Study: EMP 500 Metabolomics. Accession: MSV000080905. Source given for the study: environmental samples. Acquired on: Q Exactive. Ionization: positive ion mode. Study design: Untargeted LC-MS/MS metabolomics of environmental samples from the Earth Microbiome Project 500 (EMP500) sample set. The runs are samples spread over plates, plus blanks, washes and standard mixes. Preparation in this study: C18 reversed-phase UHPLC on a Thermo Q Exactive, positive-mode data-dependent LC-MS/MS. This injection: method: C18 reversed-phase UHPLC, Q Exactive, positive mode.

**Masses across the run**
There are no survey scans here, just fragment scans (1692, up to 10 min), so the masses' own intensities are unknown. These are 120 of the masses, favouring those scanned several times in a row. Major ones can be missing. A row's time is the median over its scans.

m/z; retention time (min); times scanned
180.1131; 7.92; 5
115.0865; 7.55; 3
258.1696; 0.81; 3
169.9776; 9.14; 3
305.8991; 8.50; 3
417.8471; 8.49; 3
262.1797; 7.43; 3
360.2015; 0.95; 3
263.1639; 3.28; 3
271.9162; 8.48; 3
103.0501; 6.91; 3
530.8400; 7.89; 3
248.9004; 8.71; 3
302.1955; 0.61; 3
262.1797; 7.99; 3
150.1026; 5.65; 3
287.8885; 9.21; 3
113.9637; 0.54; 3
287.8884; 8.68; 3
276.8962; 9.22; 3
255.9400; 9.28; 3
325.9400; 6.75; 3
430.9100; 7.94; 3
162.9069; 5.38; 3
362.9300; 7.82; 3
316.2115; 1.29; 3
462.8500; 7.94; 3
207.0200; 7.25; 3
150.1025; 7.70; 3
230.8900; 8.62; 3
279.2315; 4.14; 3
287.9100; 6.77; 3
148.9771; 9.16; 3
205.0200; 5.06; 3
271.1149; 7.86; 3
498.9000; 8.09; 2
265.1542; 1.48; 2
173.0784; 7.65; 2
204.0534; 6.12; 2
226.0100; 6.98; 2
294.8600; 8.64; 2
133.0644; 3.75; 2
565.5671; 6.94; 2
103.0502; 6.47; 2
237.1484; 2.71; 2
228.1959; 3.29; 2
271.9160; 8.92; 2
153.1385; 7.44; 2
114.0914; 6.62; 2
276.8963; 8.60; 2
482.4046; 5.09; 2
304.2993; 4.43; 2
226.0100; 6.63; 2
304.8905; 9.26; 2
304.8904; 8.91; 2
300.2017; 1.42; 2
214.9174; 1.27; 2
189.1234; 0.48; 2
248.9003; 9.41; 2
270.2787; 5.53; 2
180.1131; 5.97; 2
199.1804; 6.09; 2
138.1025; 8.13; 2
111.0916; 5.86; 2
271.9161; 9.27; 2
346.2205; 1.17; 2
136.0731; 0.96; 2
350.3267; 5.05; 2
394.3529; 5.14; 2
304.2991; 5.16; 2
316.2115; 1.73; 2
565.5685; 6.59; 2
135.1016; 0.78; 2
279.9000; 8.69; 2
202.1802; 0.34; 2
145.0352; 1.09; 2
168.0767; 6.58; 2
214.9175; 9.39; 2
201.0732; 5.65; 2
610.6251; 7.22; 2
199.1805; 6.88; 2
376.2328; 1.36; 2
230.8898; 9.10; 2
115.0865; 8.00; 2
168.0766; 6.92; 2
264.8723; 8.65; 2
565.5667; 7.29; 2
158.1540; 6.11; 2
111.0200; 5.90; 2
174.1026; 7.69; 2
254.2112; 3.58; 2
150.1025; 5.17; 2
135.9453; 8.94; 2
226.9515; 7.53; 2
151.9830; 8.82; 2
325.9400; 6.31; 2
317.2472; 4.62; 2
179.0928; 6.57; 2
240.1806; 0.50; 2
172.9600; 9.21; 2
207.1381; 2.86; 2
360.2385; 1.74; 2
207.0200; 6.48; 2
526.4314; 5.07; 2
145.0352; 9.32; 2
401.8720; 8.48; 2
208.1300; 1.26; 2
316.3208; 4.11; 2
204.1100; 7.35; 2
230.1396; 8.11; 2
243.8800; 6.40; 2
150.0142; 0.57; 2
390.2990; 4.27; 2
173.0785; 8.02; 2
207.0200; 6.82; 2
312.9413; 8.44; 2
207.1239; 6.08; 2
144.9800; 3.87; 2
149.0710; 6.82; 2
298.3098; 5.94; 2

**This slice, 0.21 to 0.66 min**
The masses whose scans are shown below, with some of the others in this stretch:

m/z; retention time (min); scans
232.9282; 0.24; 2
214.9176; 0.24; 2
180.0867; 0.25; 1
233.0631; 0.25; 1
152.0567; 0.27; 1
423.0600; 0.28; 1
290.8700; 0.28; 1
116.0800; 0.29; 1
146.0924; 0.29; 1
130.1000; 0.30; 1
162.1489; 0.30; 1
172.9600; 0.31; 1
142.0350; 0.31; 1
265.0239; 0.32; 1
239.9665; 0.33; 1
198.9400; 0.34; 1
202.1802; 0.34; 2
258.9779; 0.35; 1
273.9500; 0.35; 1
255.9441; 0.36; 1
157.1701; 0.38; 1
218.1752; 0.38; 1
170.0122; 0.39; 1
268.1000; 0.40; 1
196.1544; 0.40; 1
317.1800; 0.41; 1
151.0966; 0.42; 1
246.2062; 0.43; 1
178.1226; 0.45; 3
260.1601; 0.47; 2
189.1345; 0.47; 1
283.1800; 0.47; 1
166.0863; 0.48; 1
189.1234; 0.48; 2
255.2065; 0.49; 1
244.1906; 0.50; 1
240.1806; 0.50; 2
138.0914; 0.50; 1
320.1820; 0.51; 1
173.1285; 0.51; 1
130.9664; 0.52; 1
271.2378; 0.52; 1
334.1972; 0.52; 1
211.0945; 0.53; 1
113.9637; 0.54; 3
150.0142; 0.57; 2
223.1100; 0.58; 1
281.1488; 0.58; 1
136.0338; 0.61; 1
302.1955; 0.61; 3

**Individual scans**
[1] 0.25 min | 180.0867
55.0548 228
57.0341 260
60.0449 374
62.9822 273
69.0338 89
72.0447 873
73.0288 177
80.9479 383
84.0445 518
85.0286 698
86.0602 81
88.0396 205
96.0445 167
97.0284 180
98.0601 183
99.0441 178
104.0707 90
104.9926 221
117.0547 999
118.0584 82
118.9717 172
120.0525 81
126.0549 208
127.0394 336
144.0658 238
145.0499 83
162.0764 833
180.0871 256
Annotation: Likely formula C6H13NO5 ([M+H]+, ion C6H14NO5+). Likely class: Organooxygen compounds.
Peak formulas, by exact mass:
55.0548 C4H7+
57.0341 C3H5O+
60.0449 C2H6NO+
69.0338 C4H5O+
72.0447 C3H6NO+
73.0288 C3H5O2+
84.0445 C4H6NO+
85.0286 C4H5O2+
86.0602 C4H8NO+ (loss of C2H6O4)
88.0396 C3H6NO2+ (loss of C3H8O3)
96.0445 C5H6NO+
97.0284 C5H5O2+
98.0601 C5H8NO+
99.0441 C5H7O2+
104.0707 C4H10NO2+ (loss of C2H4O3)
117.0547 C5H9O3+ (loss of CH5NO2)
126.0549 C6H8NO2+ (loss of 3 H2O)
127.0394 C6H7O3+ (loss of 2 H2O + NH3)
144.0658 C6H10NO3+ (loss of 2 H2O)
145.0499 C6H9O4+ (loss of H2O + NH3)
162.0764 C6H12NO4+ (loss of H2O)
180.0871 C6H14NO5+ precursor

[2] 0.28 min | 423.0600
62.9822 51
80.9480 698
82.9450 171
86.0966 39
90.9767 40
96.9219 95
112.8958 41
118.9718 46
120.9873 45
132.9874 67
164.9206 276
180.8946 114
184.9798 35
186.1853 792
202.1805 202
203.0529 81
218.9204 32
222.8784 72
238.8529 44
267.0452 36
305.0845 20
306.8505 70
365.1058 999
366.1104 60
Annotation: Likely inorganic or metal-containing ion.

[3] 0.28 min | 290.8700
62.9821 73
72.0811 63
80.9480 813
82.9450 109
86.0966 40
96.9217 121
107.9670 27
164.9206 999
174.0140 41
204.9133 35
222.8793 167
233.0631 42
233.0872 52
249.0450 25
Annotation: Likely inorganic or metal-containing ion.

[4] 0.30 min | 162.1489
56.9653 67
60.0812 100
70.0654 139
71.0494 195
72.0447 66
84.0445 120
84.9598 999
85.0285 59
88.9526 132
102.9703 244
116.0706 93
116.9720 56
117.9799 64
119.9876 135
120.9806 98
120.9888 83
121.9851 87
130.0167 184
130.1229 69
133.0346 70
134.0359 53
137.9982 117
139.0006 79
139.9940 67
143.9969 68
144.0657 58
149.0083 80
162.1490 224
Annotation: Likely formula C8H19NO2 ([M+H]+, ion C8H20NO2+). Much of the strong signal is not assigned to this ion.

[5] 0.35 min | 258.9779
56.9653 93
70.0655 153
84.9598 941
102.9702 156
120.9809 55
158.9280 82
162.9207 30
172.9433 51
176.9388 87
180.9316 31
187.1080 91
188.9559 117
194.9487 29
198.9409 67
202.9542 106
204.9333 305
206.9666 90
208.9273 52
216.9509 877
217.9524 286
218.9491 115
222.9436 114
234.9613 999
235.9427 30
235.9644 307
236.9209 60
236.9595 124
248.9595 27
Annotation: Likely inorganic or metal-containing ion.

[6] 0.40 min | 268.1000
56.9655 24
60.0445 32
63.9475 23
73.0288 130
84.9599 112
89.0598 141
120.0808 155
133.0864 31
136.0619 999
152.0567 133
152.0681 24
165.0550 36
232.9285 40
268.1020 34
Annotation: Low-mass fragments fit 120.0808 C8H10N+, 89.0598 C4H9O2+, 73.0288 C3H5O2+. Possible markers: 120.0808 (phenylalanine immonium). No formula scored well. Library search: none.

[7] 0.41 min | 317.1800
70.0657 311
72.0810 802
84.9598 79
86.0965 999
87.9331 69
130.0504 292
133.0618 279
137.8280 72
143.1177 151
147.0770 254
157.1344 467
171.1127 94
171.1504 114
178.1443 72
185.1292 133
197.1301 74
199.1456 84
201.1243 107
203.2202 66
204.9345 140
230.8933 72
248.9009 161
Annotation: Low-mass fragments fit 171.1127 C8H15N2O2+, 147.0770 C5H11N2O3+, 143.1177 C7H15N2O+, 86.0965 C5H12N+, 72.0810 C4H10N+, 70.0657 C4H8N+. Possible markers: 86.0965 (leucine or isoleucine immonium), 70.0657 (proline immonium). No formula scored well. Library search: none.

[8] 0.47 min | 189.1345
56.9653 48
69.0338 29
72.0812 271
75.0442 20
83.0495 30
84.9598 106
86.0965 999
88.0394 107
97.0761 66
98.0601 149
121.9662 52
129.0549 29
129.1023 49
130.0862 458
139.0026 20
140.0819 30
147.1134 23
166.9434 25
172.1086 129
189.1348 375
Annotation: Likely formula C7H16N4O2 ([M+H]+, ion C7H17N4O2+).
Peak formulas, by exact mass:
72.0812 C4H10N+
86.0965 C5H12N+
88.0394 C3H6NO2+
97.0761 C5H9N2+ (loss of C2H8N2O2)
98.0601 C5H8NO+ (loss of C2H9N3O)
129.1023 C6H13N2O+ (loss of CH4N2O)
130.0862 C6H12NO2+ (loss of CH5N3)
172.1086 C7H14N3O2+ (loss of NH3)
189.1348 C7H17N4O2+ precursor

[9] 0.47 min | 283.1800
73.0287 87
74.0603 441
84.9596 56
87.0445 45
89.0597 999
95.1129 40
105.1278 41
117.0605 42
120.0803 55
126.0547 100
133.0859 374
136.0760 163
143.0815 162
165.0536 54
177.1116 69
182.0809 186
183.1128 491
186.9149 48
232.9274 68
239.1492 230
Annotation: Low-mass fragments fit 136.0760 C8H10NO+, 133.0859 C6H13O3+, 120.0803 C8H10N+, 89.0597 C4H9O2+, 74.0603 C3H8NO+, 73.0287 C3H5O2+. Possible markers: 136.0760 (tyrosine immonium), 133.0859 (polyethylene glycol unit), 89.0597 (polyethylene glycol unit). Formula candidates: C10H27N4O3S+ 0.11. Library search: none.

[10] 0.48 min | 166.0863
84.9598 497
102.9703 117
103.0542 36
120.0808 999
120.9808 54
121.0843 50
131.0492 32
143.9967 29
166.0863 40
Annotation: Composition C9H12NO2+; not identified further. Possibly formed in the source.
Peak formulas, by exact mass:
120.0808 C8H10N+ (loss of CH2O2)
166.0863 C9H12NO2+ precursor

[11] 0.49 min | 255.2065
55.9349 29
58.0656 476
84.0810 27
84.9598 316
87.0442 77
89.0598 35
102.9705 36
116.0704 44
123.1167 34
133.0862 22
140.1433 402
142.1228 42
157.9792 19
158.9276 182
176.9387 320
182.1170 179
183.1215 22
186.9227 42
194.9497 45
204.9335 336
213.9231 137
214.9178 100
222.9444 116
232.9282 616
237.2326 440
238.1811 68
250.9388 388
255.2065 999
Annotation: Tentative composition C14H27N2O2+. Much of the strong signal is not assigned to this ion.

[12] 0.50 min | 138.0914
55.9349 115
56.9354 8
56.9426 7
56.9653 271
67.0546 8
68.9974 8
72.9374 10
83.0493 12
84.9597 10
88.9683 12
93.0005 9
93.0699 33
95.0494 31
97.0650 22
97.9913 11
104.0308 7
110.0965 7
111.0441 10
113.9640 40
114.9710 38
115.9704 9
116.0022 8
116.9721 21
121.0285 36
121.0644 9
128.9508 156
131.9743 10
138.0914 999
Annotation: Composition C8H12NO+; not identified further. This scan alone may not settle the call.

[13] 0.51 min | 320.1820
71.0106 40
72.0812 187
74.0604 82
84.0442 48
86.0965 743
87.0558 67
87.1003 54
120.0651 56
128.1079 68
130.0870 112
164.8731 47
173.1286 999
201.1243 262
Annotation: Likely formula C13H25N3O6 ([M+H]+, ion C13H26N3O6+). Likely class: Polypeptides.
Peak formulas, by exact mass:
72.0812 C4H10N+
74.0604 C3H8NO+
84.0442 C4H6NO+
86.0965 C5H12N+
87.0558 C3H7N2O+
120.0651 C4H10NO3+
128.1079 C7H14NO+
130.0870 C6H12NO2+
173.1286 C8H17N2O2+
201.1243 C9H17N2O3+

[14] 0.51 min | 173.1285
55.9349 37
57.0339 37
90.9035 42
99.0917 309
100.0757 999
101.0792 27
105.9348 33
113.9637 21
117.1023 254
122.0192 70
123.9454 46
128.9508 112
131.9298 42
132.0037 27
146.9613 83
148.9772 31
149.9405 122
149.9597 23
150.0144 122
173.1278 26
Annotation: Composition C8H17N2O2+; not identified further. Likely class: Carboxylic acids and derivatives. Possibly formed in the source.
Peak formulas, by exact mass:
99.0917 C5H11N2+ (loss of C3H6O2)
100.0757 C5H10NO+ (loss of C3H7NO)
117.1023 C5H13N2O+ (loss of C3H4O)
173.1278 C8H17N2O2+ precursor

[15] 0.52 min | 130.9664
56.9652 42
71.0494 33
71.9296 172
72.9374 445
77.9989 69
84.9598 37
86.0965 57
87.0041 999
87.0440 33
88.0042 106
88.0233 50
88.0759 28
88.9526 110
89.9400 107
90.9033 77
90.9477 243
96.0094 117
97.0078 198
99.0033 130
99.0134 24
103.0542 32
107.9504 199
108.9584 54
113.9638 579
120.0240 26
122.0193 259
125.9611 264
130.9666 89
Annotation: Likely iron adduct ion: FeC2H5NO2+.

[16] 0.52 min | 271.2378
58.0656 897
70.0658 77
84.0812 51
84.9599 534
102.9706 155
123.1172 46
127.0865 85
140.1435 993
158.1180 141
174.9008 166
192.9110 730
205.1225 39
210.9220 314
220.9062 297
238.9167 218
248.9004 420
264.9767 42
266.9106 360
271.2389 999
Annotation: Likely formula C15H30N2O2 ([M+H]+, ion C15H31N2O2+).

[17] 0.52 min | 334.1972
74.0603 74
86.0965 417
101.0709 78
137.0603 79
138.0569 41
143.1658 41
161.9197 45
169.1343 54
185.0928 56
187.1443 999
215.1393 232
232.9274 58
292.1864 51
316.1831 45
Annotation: Likely formula C14H27N3O6 ([M+H]+, ion C14H28N3O6+). Likely class: Polypeptides.
Chance of each structure for C14H27N3O6 [M+H]+:
Thr-Leu-Thr, CC(C)CC(NC(=O)C(N)C(C)O)C(=O)NC(C(=O)O)C(C)O (0.19)
Thr-Ile-Thr, CCC(C)C(NC(=O)C(N)C(C)O)C(=O)NC(C(=O)O)C(C)O (0.11)
something else (0.70)
Peak formulas, by exact mass:
74.0603 C3H8NO+
86.0965 C5H12N+
101.0709 C4H9N2O+
137.0603 C8H9O2+
169.1343 C9H17N2O+
185.0928 C8H13N2O3+
187.1443 C9H19N2O2+
215.1393 C10H19N2O3+
292.1864 C12H26N3O5+ (loss of C2H2O)

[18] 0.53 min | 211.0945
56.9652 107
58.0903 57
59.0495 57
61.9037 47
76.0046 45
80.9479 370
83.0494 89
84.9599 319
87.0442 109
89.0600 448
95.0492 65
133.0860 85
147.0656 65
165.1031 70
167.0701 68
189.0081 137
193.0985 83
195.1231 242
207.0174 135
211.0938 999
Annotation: Tentative composition C9H16NaO4+. This ion alone may not settle the call.

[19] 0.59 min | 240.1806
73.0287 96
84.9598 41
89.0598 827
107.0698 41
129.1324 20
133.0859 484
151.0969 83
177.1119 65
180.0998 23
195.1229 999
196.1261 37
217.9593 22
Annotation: [M+NH4]+ of C10H22O5; best candidate, uncertain: 3,6,9,12-Tetraoxatetradecan-1-ol, CCOCCOCCOCCOCCO. Likely class: Organooxygen compounds.
Chance of each structure for C10H22O5 [M+NH4]+:
3,6,9,12-Tetraoxatetradecan-1-ol, CCOCCOCCOCCOCCO (0.54)
something else (0.46)
Peak formulas, by exact mass:
73.0287 C3H5O2+
89.0598 C4H9O2+
107.0698 C4H11O3+
151.0969 C6H15O4+ (loss of C4H11NO)
177.1119 C8H17O4+
195.1229 C8H19O5+ (loss of C2H7N)

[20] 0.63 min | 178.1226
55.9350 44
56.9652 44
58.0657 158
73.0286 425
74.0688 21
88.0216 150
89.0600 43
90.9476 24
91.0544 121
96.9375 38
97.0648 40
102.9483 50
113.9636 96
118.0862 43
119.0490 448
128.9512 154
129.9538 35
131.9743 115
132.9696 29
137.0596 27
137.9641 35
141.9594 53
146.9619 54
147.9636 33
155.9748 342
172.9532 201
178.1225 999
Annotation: Tentative composition C11H16NO+.

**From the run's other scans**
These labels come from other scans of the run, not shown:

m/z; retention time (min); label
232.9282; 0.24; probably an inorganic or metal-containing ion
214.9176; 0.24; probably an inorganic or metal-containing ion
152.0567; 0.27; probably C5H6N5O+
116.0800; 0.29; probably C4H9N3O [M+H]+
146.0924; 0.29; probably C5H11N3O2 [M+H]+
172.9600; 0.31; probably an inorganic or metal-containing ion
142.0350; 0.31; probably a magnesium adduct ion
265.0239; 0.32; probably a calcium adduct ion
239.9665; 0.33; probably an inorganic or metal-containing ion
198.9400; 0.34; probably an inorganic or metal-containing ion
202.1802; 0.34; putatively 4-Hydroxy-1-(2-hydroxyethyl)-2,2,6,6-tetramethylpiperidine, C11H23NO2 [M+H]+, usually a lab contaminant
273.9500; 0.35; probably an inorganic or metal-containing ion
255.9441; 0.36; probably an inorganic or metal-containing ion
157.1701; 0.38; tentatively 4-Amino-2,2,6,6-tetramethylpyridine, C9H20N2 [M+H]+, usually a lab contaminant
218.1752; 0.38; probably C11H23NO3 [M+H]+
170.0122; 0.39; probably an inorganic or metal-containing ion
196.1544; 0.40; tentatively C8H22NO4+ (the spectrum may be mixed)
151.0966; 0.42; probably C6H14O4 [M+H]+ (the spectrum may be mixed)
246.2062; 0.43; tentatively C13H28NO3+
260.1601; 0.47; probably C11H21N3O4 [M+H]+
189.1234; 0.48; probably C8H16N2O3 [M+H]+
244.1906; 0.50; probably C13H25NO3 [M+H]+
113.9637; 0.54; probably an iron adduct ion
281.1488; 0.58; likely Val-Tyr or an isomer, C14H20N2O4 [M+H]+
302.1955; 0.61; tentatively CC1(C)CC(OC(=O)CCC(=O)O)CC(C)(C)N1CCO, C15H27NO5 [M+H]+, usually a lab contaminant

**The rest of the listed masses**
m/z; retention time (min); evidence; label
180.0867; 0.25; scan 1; probably C6H13NO5 [M+H]+
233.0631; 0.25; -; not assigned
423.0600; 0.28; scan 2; probably an inorganic or metal-containing ion
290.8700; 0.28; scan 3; probably an inorganic or metal-containing ion
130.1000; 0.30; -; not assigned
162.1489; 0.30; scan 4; probably C8H19NO2 [M+H]+ (the spectrum may be mixed)
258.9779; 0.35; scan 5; probably an inorganic or metal-containing ion
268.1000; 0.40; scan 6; not assigned
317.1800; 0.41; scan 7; not assigned
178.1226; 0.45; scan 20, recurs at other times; tentatively C11H16NO+ (perhaps background, or a peak's tail)
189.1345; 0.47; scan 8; probably C7H16N4O2 [M+H]+
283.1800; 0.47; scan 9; not assigned
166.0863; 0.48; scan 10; C9H12NO2+
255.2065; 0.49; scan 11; tentatively C14H27N2O2+ (the spectrum may be mixed)
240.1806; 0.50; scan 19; tentatively 3,6,9,12-Tetraoxatetradecan-1-ol, C10H22O5 [M+NH4]+, usually a lab contaminant
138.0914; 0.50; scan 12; probably C8H12NO+
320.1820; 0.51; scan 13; probably C13H25N3O6 [M+H]+
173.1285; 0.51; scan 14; C8H17N2O2+
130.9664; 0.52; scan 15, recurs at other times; probably an iron adduct ion (perhaps background, or a peak's tail)
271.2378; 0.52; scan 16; probably C15H30N2O2 [M+H]+
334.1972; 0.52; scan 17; probably C14H27N3O6 [M+H]+
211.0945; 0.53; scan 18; tentatively C9H16NaO4+
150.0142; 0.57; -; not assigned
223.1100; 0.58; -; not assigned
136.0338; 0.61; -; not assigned